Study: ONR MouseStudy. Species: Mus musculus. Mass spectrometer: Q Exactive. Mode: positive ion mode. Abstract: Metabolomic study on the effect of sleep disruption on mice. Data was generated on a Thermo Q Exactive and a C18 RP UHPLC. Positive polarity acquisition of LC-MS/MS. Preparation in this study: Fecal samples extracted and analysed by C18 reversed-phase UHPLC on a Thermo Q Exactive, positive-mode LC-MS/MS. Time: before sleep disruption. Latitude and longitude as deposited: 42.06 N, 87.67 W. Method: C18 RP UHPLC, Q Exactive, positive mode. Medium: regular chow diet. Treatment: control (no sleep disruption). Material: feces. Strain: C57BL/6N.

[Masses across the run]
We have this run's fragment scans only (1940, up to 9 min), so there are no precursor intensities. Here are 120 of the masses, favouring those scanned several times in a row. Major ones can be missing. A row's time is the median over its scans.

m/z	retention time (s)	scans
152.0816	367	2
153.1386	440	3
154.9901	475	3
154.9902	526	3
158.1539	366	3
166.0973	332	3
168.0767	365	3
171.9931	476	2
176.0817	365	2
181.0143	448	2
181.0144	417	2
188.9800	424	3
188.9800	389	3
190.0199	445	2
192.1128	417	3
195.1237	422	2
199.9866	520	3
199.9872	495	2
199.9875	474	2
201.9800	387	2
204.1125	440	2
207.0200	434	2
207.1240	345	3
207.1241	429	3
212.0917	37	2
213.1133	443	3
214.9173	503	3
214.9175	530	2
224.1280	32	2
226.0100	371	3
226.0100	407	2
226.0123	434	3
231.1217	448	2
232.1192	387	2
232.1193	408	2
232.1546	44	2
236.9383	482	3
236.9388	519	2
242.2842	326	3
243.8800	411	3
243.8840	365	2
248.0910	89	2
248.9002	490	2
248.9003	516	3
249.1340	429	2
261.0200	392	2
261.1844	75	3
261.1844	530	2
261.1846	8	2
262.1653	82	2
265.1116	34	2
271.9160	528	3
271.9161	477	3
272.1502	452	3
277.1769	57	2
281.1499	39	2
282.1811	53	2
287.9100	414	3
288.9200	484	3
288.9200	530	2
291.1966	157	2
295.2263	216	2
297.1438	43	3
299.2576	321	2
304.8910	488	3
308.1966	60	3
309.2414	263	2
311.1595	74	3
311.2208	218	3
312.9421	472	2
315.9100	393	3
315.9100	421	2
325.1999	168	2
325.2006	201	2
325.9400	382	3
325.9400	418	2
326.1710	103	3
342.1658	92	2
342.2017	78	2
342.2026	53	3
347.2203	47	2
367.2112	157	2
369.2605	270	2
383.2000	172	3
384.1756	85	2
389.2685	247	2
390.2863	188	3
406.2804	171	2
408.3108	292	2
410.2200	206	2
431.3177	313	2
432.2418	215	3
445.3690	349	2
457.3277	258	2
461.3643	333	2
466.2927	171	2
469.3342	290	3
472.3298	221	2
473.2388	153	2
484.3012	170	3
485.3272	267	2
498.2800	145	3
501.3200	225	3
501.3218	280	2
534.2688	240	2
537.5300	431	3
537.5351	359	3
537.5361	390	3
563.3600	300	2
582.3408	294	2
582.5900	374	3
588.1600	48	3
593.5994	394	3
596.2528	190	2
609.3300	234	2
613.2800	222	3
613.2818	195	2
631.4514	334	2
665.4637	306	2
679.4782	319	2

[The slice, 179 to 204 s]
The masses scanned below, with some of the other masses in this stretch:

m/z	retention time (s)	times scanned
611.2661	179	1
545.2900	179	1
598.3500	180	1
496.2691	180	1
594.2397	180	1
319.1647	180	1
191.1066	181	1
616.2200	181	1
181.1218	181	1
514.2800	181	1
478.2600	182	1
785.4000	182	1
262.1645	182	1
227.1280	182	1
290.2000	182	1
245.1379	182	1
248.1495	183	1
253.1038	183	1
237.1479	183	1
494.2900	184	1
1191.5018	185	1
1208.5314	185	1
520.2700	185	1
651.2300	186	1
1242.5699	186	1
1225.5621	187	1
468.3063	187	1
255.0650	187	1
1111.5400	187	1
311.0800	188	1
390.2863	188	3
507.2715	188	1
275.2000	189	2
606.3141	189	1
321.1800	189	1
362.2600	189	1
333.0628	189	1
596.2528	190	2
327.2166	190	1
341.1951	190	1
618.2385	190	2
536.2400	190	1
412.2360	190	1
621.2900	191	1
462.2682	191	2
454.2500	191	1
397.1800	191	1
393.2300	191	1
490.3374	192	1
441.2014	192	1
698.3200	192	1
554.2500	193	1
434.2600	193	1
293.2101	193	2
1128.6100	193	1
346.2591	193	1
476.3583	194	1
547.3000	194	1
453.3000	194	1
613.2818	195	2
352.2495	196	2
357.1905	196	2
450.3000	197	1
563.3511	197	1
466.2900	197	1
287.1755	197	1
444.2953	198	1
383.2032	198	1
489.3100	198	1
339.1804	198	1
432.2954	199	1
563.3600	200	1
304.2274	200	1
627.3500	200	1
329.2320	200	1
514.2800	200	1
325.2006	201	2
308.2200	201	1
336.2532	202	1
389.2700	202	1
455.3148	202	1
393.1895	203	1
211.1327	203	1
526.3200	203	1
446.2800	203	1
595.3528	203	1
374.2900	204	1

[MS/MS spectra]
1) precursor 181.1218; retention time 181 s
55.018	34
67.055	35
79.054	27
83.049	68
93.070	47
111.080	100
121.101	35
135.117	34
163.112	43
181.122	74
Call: Composition C11H17O2+; not identified further. Estimated probability 1.00.
Assigned peaks: m/z 181.122 C11H17O2+ precursor | m/z 163.112 C11H15O+ loss of H2O | m/z 135.117 C10H15+ loss of CH2O2 | m/z 111.080 C7H11O+ loss of C4H6O | m/z 93.070 C7H9+ loss of C4H8O2 | m/z 83.049 C5H7O+ loss of C6H10O | m/z 79.054 C6H7+ | m/z 67.055 C5H7+ | m/z 55.018 C3H3O+

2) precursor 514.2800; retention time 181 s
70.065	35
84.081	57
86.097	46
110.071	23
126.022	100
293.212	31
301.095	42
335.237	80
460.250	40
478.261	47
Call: Likely formula C26H43NO7S ([M+H]+, ion C26H44NO7S+). Estimated probability 0.87.
Possible structures for C26H43NO7S [M+H]+ (probability): CC(CCC(=O)NCCS(=O)(=O)O)C1CCC2C3C(=O)C(O)C4CC(O)CCC4(C)C3CCC12C (in silico), p=6% | 7-oxo-taurodeoxycholate, CC(CCC(=O)NCCS(=O)(=O)O)C1CCC2C3C(=O)CC4CC(O)CCC4(C)C3CC(O)C12C, p=6% | none of these, p=88%
Assigned peaks: m/z 478.261 C26H40NO5S+ loss of 2 H2O | m/z 460.250 C26H38NO4S+ loss of 3 H2O | m/z 335.237 C24H31O+ | m/z 293.212 C18H29O3+ | m/z 126.022 C2H8NO3S+ | m/z 86.097 C5H12N+ | m/z 84.081 C5H10N+ | m/z 70.065 C4H8N+

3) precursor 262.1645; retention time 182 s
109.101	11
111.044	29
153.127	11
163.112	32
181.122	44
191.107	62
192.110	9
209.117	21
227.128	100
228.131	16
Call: Likely formula C12H20O5 ([M+NH4]+, ion C12H24NO5+). Estimated probability 0.99.
Assigned peaks: m/z 227.128 C12H19O4+ loss of H2O + NH3 | m/z 209.117 C12H17O3+ loss of 2 H2O + NH3 | m/z 191.107 C12H15O2+ | m/z 181.122 C11H17O2+ | m/z 163.112 C11H15O+ | m/z 153.127 C10H17O+ | m/z 111.044 C6H7O2+ | m/z 109.101 C8H13+

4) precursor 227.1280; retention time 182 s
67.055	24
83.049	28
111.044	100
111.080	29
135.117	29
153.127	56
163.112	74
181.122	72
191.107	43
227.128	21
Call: Elutes with scan 3, and together they fit one molecule, C12H20O5, as [M+NH4]+ there and [M+H-H2O]+ here. So this ion is probably C12H19O4+.
Assigned peaks: m/z 227.128 C12H19O4+ precursor | m/z 191.107 C12H15O2+ loss of 2 H2O | m/z 181.122 C11H17O2+ loss of CH2O2 | m/z 163.112 C11H15O+ loss of CH2O2 + H2O | m/z 153.127 C10H17O+ loss of C2H2O3 | m/z 135.117 C10H15+ loss of C2H4O4 | m/z 111.080 C7H11O+ | m/z 111.044 C6H7O2+ | m/z 83.049 C5H7O+ | m/z 67.055 C5H7+

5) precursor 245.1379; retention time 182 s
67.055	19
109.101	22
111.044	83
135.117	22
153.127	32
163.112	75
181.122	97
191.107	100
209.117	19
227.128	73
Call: Elutes with scan 3, and the two masses fit one molecule, C12H20O5, as [M+NH4]+ there and [M+H]+ here. The ion is then C12H21O5+.
Possible structures for C12H20O5 [M+H]+ (probability): 4-Oxododecanedioic acid, O=C(O)CCCCCCCC(=O)CCC(=O)O, p=18% | none of these, p=82%
Assigned peaks: m/z 227.128 C12H19O4+ loss of H2O | m/z 209.117 C12H17O3+ loss of 2 H2O | m/z 191.107 C12H15O2+ loss of 3 H2O | m/z 181.122 C11H17O2+ loss of CH2O2 + H2O | m/z 163.112 C11H15O+ | m/z 153.127 C10H17O+ loss of C2H4O4 | m/z 135.117 C10H15+ | m/z 111.044 C6H7O2+ | m/z 109.101 C8H13+ | m/z 67.055 C5H7+

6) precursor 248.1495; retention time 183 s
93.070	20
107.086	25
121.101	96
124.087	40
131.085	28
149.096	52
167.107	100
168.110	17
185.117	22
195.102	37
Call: Composition C11H22NO5+; not identified further. Estimated probability 1.00.
Assigned peaks: m/z 195.102 C11H15O3+ loss of 2 H2O + NH3 | m/z 185.117 C10H17O3+ loss of CH5NO2 | m/z 167.107 C10H15O2+ | m/z 149.096 C10H13O+ | m/z 131.085 C10H11+ | m/z 107.086 C8H11+ | m/z 93.070 C7H9+

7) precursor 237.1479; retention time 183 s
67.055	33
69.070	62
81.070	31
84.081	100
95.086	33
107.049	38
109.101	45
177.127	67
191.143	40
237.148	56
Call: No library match. No formula scored well. Losses from the precursor: CH2O2 to 191.143, C2H4O2 to 177.127. Small ions: 109.101 C8H13+, 95.086 C7H11+, 84.081 C5H10N+, 81.070 C6H9+, 69.070 C5H9+, 67.055 C5H7+.

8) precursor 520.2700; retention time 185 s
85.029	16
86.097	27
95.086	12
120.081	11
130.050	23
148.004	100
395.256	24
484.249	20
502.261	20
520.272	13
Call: Likely formula C26H43NO6S ([M+Na]+, ion C26H43NNaO6S+). Estimated probability 0.97. Likely class: Steroids and steroid derivatives.
Assigned peaks: m/z 520.272 C26H43NNaO6S+ precursor | m/z 502.261 C26H41NNaO5S+ loss of H2O | m/z 395.256 C24H36NaO3+ | m/z 130.050 C5H8NO3+ | m/z 120.081 C8H10N+ | m/z 95.086 C7H11+ | m/z 86.097 C5H12N+ | m/z 85.029 C4H5O2+

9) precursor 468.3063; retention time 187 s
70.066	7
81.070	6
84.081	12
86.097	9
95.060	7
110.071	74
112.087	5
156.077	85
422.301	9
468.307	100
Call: Likely formula C24H41N3O6 ([M+H]+, ion C24H42N3O6+). Estimated probability 0.90.
Assigned peaks: m/z 468.307 C24H42N3O6+ precursor | m/z 422.301 C23H40N3O4+ loss of CH2O2 | m/z 156.077 C6H10N3O2+ | m/z 112.087 C5H10N3+ | m/z 110.071 C5H8N3+ | m/z 95.060 C5H7N2+ | m/z 86.097 C5H12N+ | m/z 84.081 C5H10N+ | m/z 81.070 C6H9+ | m/z 70.066 C4H8N+

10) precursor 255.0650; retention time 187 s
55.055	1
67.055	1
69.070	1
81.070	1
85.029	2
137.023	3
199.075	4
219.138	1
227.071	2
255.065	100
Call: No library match. No formula scored well. Losses from the precursor: CO to 227.071. Small ions: 85.029 C4H5O2+, 81.070 C6H9+, 69.070 C5H9+, 67.055 C5H7+, 55.055 C4H7+.

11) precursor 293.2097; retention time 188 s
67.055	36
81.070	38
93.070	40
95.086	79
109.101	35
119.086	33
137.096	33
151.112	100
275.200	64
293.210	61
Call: Composition C18H29O3+; not identified further. Estimated probability 1.00.
Assigned peaks: m/z 293.210 C18H29O3+ precursor | m/z 275.200 C18H27O2+ loss of H2O | m/z 151.112 C10H15O+ | m/z 137.096 C9H13O+ | m/z 119.086 C9H11+ | m/z 109.101 C8H13+ | m/z 95.086 C7H11+ | m/z 93.070 C7H9+ | m/z 81.070 C6H9+ | m/z 67.055 C5H7+

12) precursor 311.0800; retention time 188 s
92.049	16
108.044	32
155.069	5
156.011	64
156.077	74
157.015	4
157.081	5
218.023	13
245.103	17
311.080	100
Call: Putatively Sulfadimethoxine (C12H14N4O4S, [M+H]+): COc1cc(NS(=O)(=O)c2ccc(N)cc2)nc(OC)n1 Ambiguous: Sulfadoxine (COc1ncnc(NS(=O)(=O)c2ccc(N)cc2)c1OC) fits too.
Assigned peaks: m/z 311.080 C12H15N4O4S+ precursor | m/z 245.103 C12H13N4O2+ loss of H2O2S | m/z 218.023 C6H8N3O4S+ loss of C6H7N | m/z 156.077 C6H10N3O2+ | m/z 156.011 C6H6NO2S+ | m/z 108.044 C6H6NO+ | m/z 92.049 C6H6N+

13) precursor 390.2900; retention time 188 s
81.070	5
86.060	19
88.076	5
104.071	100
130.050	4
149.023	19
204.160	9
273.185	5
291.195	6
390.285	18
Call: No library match. No formula scored well. Small ions: 104.071 C4H10NO2+, 88.076 C4H10NO+, 86.060 C4H8NO+.

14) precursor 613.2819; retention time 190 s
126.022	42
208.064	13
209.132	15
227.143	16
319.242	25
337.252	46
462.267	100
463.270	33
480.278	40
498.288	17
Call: Tentatively 3-Sulfocholyltaurine, CC(CCC(=O)NCCS(=O)(=O)O)C1CCC2C3C(O)CC4CC(OS(=O)(=O)O)CCC4(C)C3CC(O)C12C or a related isomer (C26H45NO10S2, [M+NH4]+). Estimated probability 0.52. Likely class: Steroids and steroid derivatives.
Possible structures for C26H45NO10S2 [M+NH4]+ (probability): 3-Sulfocholyltaurine, CC(CCC(=O)NCCS(=O)(=O)O)C1CCC2C3C(O)CC4CC(OS(=O)(=O)O)CCC4(C)C3CC(O)C12C, p=28% | CC(CCC(=O)NCCS(=O)(=O)O)C1CCC2C3C(OS(=O)(=O)O)CC4CC(O)CCC4(C)C3CC(O)C12C, p=14% | CC(CCC(=O)NCCS(=O)(=O)O)C1CCC2C3C(O)CC4CC(O)CCC4(C)C3CC(OS(=O)(=O)O)C12C (in silico), p=3% | none of these, p=55%
Assigned peaks: m/z 498.288 C23H48NO6S2+ | m/z 227.143 C16H19O+ | m/z 208.064 C7H14NO4S+ | m/z 126.022 C2H8NO3S+

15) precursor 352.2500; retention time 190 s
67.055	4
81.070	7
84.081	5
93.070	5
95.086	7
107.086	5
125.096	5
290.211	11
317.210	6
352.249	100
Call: Ion formula probably C20H34NO4+. Estimated probability 0.80.
Assigned peaks: m/z 352.249 C20H34NO4+ precursor | m/z 317.210 C20H29O3+ loss of H2O + NH3 | m/z 290.211 C18H28NO2+ loss of C2H6O2 | m/z 125.096 C8H13O+ | m/z 107.086 C8H11+ | m/z 95.086 C7H11+ | m/z 93.070 C7H9+ | m/z 84.081 C5H10N+ | m/z 81.070 C6H9+ | m/z 67.055 C5H7+

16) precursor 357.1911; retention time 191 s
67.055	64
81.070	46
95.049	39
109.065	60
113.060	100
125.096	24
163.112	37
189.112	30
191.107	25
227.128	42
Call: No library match. Candidate ion formulas, none certain: C19H25N4O3+, score 0.19. Small ions: 81.070 C6H9+, 67.055 C5H7+.

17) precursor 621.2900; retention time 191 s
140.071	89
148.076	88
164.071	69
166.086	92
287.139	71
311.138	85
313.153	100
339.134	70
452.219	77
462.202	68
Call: Likely formula C33H40N4O8 ([M+H]+, ion C33H41N4O8+). Estimated probability 0.95.
Assigned peaks: m/z 462.202 C26H28N3O5+ | m/z 452.219 C25H30N3O5+ | m/z 339.134 C19H19N2O4+ | m/z 313.153 C18H21N2O3+ | m/z 311.138 C18H19N2O3+ | m/z 287.139 C16H19N2O3+ | m/z 166.086 C9H12NO2+ | m/z 164.071 C9H10NO2+ | m/z 148.076 C9H10NO+ | m/z 140.071 C7H10NO2+

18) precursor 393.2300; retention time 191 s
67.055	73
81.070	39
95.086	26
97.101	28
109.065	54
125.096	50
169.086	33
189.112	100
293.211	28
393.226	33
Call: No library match. No formula scored well. Small ions: 97.101 C7H13+, 95.086 C7H11+, 81.070 C6H9+, 67.055 C5H7+.

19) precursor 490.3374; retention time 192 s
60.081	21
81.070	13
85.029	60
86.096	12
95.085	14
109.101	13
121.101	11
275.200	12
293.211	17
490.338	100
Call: A weak lead: CAR 18:1;O4, C25H47NO8, [M+H]+. Estimated probability 0.86.
Assigned peaks: m/z 490.338 C25H48NO8+ precursor | m/z 109.101 C8H13+ | m/z 95.085 C7H11+ | m/z 86.096 C5H12N+ | m/z 85.029 C4H5O2+ | m/z 81.070 C6H9+ | m/z 60.081 C3H10N+

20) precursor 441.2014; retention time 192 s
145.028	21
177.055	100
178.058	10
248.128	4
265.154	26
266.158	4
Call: [M+H]+ of Diferuloyl putrescine (C24H28N2O6); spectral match. COc1cc(C=CC(=O)NCCCCNC(=O)C=Cc2ccc(O)c(OC)c2)ccc1O.
Assigned peaks: m/z 265.154 C14H21N2O3+ | m/z 248.128 C14H18NO3+ | m/z 177.055 C10H9O3+ feruloyl acylium | m/z 145.028 C9H5O2+

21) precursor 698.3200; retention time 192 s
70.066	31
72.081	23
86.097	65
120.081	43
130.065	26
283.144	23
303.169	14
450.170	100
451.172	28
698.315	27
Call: Likely formula C35H47N5O8S ([M+H]+, ion C35H48N5O8S+). This scan alone may not settle the call. Estimated probability 0.79.
Assigned peaks: m/z 698.315 C35H48N5O8S+ precursor | m/z 450.170 C21H28N3O6S+ | m/z 303.169 C17H23N2O3+ | m/z 130.065 C9H8N+ | m/z 120.081 C8H10N+ | m/z 86.097 C5H12N+ | m/z 72.081 C4H10N+ | m/z 70.066 C4H8N+

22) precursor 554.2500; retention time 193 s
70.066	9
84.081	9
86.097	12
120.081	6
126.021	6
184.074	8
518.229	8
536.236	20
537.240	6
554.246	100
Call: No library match. Candidate ion formulas, none certain: C29H36N3O8+, score 0.27; C27H35F3N3O6+, score 0.11. Losses from the precursor: 2 H2O to 518.229. Small ions: 120.081 C8H10N+, 86.097 C5H12N+, 84.081 C5H10N+, 70.066 C4H8N+.

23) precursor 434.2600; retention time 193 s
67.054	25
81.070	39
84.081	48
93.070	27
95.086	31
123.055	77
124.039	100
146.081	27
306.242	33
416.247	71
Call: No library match. No formula scored well. Small ions: 146.081 C6H12NO3+, 95.086 C7H11+, 93.070 C7H9+, 84.081 C5H10N+, 81.070 C6H9+, 67.054 C5H7+.

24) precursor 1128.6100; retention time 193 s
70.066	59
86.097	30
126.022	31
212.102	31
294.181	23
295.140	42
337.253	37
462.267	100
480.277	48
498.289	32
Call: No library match. No formula scored well. Small ions: 86.097 C5H12N+, 70.066 C4H8N+.

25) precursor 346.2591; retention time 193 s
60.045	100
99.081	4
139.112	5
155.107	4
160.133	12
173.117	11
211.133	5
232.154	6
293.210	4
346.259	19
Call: Composition C18H36NO5+; not identified further. This scan alone may not settle the call. Estimated probability 0.90.
Assigned peaks: m/z 346.259 C18H36NO5+ precursor | m/z 293.210 C18H29O3+ loss of 2 H2O + NH3 | m/z 232.154 C11H22NO4+ | m/z 173.117 C9H17O3+ | m/z 160.133 C8H18NO2+ | m/z 155.107 C9H15O2+ | m/z 139.112 C9H15O+ | m/z 99.081 C6H11O+

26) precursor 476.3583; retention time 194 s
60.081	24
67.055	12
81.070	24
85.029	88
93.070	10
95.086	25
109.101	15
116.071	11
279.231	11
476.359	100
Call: A weak lead: CAR 18:0;O3, C25H49NO7, [M+H]+. Estimated probability 0.79.
Assigned peaks: m/z 476.359 C25H50NO7+ precursor | m/z 116.071 C5H10NO2+ | m/z 109.101 C8H13+ | m/z 95.086 C7H11+ | m/z 93.070 C7H9+ | m/z 85.029 C4H5O2+ | m/z 81.070 C6H9+ | m/z 67.055 C5H7+ | m/z 60.081 C3H10N+

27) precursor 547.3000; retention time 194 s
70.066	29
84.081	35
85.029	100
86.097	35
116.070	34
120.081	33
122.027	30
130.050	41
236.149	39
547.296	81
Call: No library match. No formula scored well. Small ions: 130.050 C5H8NO3+, 120.081 C8H10N+, 116.070 C5H10NO2+, 86.097 C5H12N+, 85.029 C4H5O2+, 84.081 C5H10N+, 70.066 C4H8N+.

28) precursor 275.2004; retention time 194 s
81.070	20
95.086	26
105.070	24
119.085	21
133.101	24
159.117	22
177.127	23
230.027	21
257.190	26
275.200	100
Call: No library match. No formula scored well. Losses from the precursor: H2O to 257.190. Small ions: 159.117 C12H15+, 119.085 C9H11+, 105.070 C8H9+, 95.086 C7H11+, 81.070 C6H9+.

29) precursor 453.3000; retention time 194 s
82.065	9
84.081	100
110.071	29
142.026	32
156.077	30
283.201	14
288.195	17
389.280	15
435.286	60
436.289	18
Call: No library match. No formula scored well. Small ions: 84.081 C5H10N+, 82.065 C5H8N+.

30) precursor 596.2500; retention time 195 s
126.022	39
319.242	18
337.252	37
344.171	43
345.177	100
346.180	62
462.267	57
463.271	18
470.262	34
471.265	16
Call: Ion formula probably C26H46NO10S2+. Estimated probability 0.52.
Possible structures for C26H45NO10S2 [M+H]+ (probability): 3-Sulfocholyltaurine, CC(CCC(=O)NCCS(=O)(=O)O)C1CCC2C3C(O)CC4CC(OS(=O)(=O)O)CCC4(C)C3CC(O)C12C, p=35% | none of these, p=65%
Assigned peaks: m/z 462.267 C22H40NO9+ | m/z 345.177 C13H29O10+ | m/z 337.252 C24H33O+ | m/z 319.242 C24H31+ | m/z 126.022 C2H8NO3S+

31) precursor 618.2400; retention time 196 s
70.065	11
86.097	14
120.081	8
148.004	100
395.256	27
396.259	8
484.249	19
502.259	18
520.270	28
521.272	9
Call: Appears at about the same time as scan 14, and the two masses fit one molecule, C26H45NO10S2, as [M+NH4]+ there and [M+Na]+ here. Tentatively 3-Sulfocholyltaurine, CC(CCC(=O)NCCS(=O)(=O)O)C1CCC2C3C(O)CC4CC(OS(=O)(=O)O)CCC4(C)C3CC(O)C12C or a related isomer (C26H45NO10S2, [M+Na]+). Estimated probability 0.51. Likely class: Steroids and steroid derivatives.
Possible structures for C26H45NO10S2 [M+Na]+ (probability): 3-Sulfocholyltaurine, CC(CCC(=O)NCCS(=O)(=O)O)C1CCC2C3C(O)CC4CC(OS(=O)(=O)O)CCC4(C)C3CC(O)C12C, p=14% | CC(CCC(=O)NCCS(=O)(=O)O)C1CCC2C3C(OS(=O)(=O)O)CC4CC(O)CCC4(C)C3CC(O)C12C, p=4% | none of these, p=82%
Assigned peaks: m/z 520.270 C26H43NNaO6S+ loss of H2O4S | m/z 120.081 C8H10N+ | m/z 86.097 C5H12N+ | m/z 70.065 C4H8N+

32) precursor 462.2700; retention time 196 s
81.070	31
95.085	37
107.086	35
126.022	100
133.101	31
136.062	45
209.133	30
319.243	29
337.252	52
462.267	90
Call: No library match. No formula scored well. Small ions: 107.086 C8H11+, 95.085 C7H11+, 81.070 C6H9+.

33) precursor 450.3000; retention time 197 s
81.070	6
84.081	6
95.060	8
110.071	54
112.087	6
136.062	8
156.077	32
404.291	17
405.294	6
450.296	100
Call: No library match. No formula scored well. Small ions: 95.060 C5H7N2+, 84.081 C5H10N+, 81.070 C6H9+.

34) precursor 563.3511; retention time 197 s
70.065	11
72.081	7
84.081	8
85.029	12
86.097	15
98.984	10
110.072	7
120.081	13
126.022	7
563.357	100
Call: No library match. Candidate ion formulas, none certain: C31H51N2O5S+, score 0.67. If C31H51N2O5S+: assigned ions: 126.022 C2H8NO3S+, 120.081 C8H10N+, 86.097 C5H12N+, 85.029 C4H5O2+, 84.081 C5H10N+, 72.081 C4H10N+, 70.065 C4H8N+.

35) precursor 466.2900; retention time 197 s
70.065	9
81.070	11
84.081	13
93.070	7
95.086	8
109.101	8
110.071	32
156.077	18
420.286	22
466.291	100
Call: Ion formula probably C24H40N3O6+. Estimated probability 0.64.
Assigned peaks: m/z 466.291 C24H40N3O6+ precursor | m/z 420.286 C23H38N3O4+ loss of CH2O2 | m/z 156.077 C6H10N3O2+ | m/z 110.071 C5H8N3+ | m/z 109.101 C8H13+ | m/z 95.086 C7H11+ | m/z 93.070 C7H9+ | m/z 84.081 C5H10N+ | m/z 81.070 C6H9+ | m/z 70.065 C4H8N+

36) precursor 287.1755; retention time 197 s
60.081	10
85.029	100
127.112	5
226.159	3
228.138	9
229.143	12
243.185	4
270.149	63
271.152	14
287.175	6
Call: Likely formula C17H22N2O2 ([M+H]+, ion C17H23N2O2+). Estimated probability 0.71.
Assigned peaks: m/z 287.175 C17H23N2O2+ precursor | m/z 270.149 C17H20NO2+ loss of NH3 | m/z 228.138 C15H18NO+ loss of C2H5NO | m/z 127.112 C8H15O+ | m/z 85.029 C4H5O2+ | m/z 60.081 C3H10N+

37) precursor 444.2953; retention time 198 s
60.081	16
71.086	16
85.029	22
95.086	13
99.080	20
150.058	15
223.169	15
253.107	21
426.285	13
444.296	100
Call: Likely formula C23H41NO7 ([M+H]+, ion C23H42NO7+). Estimated probability 0.80.
Assigned peaks: m/z 444.296 C23H42NO7+ precursor | m/z 426.285 C23H40NO6+ loss of H2O | m/z 223.169 C14H23O2+ | m/z 99.080 C6H11O+ | m/z 95.086 C7H11+ | m/z 85.029 C4H5O2+ | m/z 71.086 C5H11+ | m/z 60.081 C3H10N+

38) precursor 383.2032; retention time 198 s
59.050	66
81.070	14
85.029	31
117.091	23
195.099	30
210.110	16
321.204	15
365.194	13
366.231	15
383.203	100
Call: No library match. No formula scored well. Losses from the precursor: H2O to 365.194. Small ions: 85.029 C4H5O2+, 81.070 C6H9+, 59.050 C3H7O+.

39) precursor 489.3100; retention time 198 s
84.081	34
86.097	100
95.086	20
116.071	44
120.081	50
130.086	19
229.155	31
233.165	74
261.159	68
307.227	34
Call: Likely formula C26H40N4O5 ([M+H]+, ion C26H41N4O5+). This scan alone may not settle the call. Estimated probability 0.74.
Assigned peaks: m/z 307.227 C19H31O3+ | m/z 261.159 C15H21N2O2+ | m/z 233.165 C14H21N2O+ | m/z 229.155 C11H21N2O3+ | m/z 130.086 C6H12NO2+ | m/z 120.081 C8H10N+ | m/z 116.071 C5H10NO2+ | m/z 95.086 C7H11+ | m/z 86.097 C5H12N+ | m/z 84.081 C5H10N+

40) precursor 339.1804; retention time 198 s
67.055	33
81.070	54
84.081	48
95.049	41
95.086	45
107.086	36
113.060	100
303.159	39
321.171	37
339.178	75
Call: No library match. Candidate ion formulas, none certain: C19H23N4O2+, score 0.08. Losses from the precursor: H2O to 321.171, 2 H2O to 303.159. Small ions: 107.086 C8H11+, 95.086 C7H11+, 84.081 C5H10N+, 81.070 C6H9+, 67.055 C5H7+.

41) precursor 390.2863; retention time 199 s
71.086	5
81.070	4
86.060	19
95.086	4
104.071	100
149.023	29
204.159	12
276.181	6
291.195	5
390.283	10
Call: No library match. Candidate ion formulas, none certain: C20H40NO6+, score 0.80. If right, neutral C20H39NO6, [M+H]+. If C20H40NO6+: assigned product ions: 291.195 C18H27O3+, 276.181 C13H26NO5+, 204.159 C10H22NO3+, 149.023 C8H5O3+, 104.071 C4H10NO2+, 95.086 C7H11+, 86.060 C4H8NO+, 81.070 C6H9+, 71.086 C5H11+.

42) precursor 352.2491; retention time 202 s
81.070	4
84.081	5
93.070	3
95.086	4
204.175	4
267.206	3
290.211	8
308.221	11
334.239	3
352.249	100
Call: Ion formula probably C20H34NO4+. Estimated probability 0.76.
Assigned peaks: m/z 352.249 C20H34NO4+ precursor | m/z 334.239 C20H32NO3+ loss of H2O | m/z 308.221 C18H30NO3+ loss of C2H4O | m/z 290.211 C18H28NO2+ loss of C2H6O2 | m/z 204.175 C14H22N+ | m/z 95.086 C7H11+ | m/z 93.070 C7H9+ | m/z 84.081 C5H10N+ | m/z 81.070 C6H9+

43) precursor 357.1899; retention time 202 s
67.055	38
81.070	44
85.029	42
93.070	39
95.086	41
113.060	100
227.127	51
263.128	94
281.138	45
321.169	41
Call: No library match. No formula scored well. Losses from the precursor: 2 H2O to 321.169. Small ions: 95.086 C7H11+, 93.070 C7H9+, 85.029 C4H5O2+, 81.070 C6H9+, 67.055 C5H7+.

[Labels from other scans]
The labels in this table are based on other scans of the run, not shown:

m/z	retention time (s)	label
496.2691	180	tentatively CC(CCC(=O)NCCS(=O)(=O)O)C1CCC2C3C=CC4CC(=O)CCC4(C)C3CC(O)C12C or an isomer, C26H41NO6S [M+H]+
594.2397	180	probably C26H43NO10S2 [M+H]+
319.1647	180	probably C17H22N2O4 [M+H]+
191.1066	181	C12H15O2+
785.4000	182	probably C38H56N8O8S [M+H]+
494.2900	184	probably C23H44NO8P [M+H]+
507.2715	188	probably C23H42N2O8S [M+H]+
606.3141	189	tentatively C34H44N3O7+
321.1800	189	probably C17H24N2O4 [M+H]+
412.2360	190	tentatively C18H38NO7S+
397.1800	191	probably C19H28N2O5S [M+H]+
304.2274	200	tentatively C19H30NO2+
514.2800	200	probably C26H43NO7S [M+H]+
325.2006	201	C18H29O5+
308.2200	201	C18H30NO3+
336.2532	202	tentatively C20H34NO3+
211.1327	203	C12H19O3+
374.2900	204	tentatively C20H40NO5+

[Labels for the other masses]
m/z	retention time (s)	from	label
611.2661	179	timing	probably [M+NH4]+ of the molecule that gives 594.2397 (C26H43NO10S2)
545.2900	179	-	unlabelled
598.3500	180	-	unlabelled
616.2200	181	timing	probably [M+Na]+ of the molecule that gives 594.2397 (C26H43NO10S2)
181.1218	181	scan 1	C11H17O2+
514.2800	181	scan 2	probably C26H43NO7S [M+H]+
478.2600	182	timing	probably [M+H-H2O]+ of the molecule that gives 496.2691 (C26H41NO6S)
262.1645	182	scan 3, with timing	probably [M+NH4]+ of the molecule that gives 245.1379 (C12H20O5)
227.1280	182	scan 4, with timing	probably [M+H-H2O]+ of the molecule that gives 245.1379 (C12H20O5)
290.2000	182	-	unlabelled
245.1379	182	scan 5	probably C12H20O5 [M+H]+
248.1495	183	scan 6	C11H22NO5+
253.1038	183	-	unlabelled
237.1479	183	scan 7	unlabelled
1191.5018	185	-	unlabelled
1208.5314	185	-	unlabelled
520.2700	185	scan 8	probably C26H43NO6S [M+Na]+
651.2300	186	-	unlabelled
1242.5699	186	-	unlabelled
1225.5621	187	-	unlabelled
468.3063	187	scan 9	probably C24H41N3O6 [M+H]+
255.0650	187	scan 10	unlabelled
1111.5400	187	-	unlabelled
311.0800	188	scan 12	putatively Sulfadimethoxine or an isomer, C12H14N4O4S [M+H]+, often an added standard
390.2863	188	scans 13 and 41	unlabelled
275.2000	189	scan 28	unlabelled
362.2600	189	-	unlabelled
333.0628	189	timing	probably [M+Na]+ of the molecule that gives 311.0800 (putatively Sulfadimethoxine or an isomer), often an added standard
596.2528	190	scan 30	tentatively C26H46NO10S2+
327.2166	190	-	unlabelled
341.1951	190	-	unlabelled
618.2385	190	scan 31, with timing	probably [M+Na]+ of the molecule that gives 613.2818 (tentatively 3-Sulfocholyltaurine or an isomer)
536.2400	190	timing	probably [M+K]+ of the molecule that gives 520.2700 (C26H43NO6S)
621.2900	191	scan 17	probably C33H40N4O8 [M+H]+
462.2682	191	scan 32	unlabelled
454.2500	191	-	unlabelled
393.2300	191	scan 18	unlabelled
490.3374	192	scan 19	tentatively CAR 18:1;O4, C25H47NO8 [M+H]+
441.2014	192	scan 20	putatively Diferuloyl putrescine, C24H28N2O6 [M+H]+
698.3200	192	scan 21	probably C35H47N5O8S [M+H]+
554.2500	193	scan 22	unlabelled
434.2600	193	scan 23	unlabelled
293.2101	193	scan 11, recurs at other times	C18H29O3+ (perhaps background, or a peak's tail)
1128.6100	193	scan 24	unlabelled
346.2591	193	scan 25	probably C18H36NO5+
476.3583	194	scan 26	tentatively CAR 18:0;O3, C25H49NO7 [M+H]+
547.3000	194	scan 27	unlabelled
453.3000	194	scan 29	unlabelled
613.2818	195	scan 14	tentatively 3-Sulfocholyltaurine or an isomer, C26H45NO10S2 [M+NH4]+
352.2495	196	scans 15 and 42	tentatively C20H34NO4+
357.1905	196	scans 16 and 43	unlabelled
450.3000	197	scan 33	unlabelled
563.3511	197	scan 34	unlabelled
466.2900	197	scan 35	tentatively C24H40N3O6+
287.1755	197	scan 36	probably C17H22N2O2 [M+H]+
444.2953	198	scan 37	probably C23H41NO7 [M+H]+
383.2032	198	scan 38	unlabelled
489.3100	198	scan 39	probably C26H40N4O5 [M+H]+
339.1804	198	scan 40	unlabelled
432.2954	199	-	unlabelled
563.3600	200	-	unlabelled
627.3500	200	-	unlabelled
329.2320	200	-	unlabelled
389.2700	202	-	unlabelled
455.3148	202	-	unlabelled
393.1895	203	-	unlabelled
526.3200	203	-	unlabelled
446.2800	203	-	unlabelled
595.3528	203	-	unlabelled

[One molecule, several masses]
- At 180 s, 2 masses probably come from one molecule, tentatively CC(CCC(=O)NCCS(=O)(=O)O)C1CCC2C3C=CC4CC(=O)CCC4(C)C3CC(O)C12C or an isomer (C26H41NO6S): 496.2691 [M+H]+ and 478.2600 [M+H-H2O]+.
- At 180 s, 3 masses probably come from one molecule, C26H43NO10S2: 594.2397 [M+H]+, 616.2200 [M+Na]+ and 611.2661 [M+NH4]+.
- At 182 s, 3 masses probably come from one molecule, C12H20O5: 245.1379 [M+H]+, 262.1645 [M+NH4]+ and 227.1280 [M+H-H2O]+.
- At 185 s, 2 masses probably come from one molecule, C26H43NO6S: 520.2700 [M+Na]+ and 536.2400 [M+K]+.
- At 188 s, 2 masses probably come from one molecule, putatively Sulfadimethoxine or an isomer (C12H14N4O4S), often an added standard: 311.0800 [M+H]+ and 333.0628 [M+Na]+.
- At 195 s, 2 masses probably come from one molecule, tentatively 3-Sulfocholyltaurine or an isomer (C26H45NO10S2): 613.2818 [M+NH4]+ and 618.2385 [M+Na]+.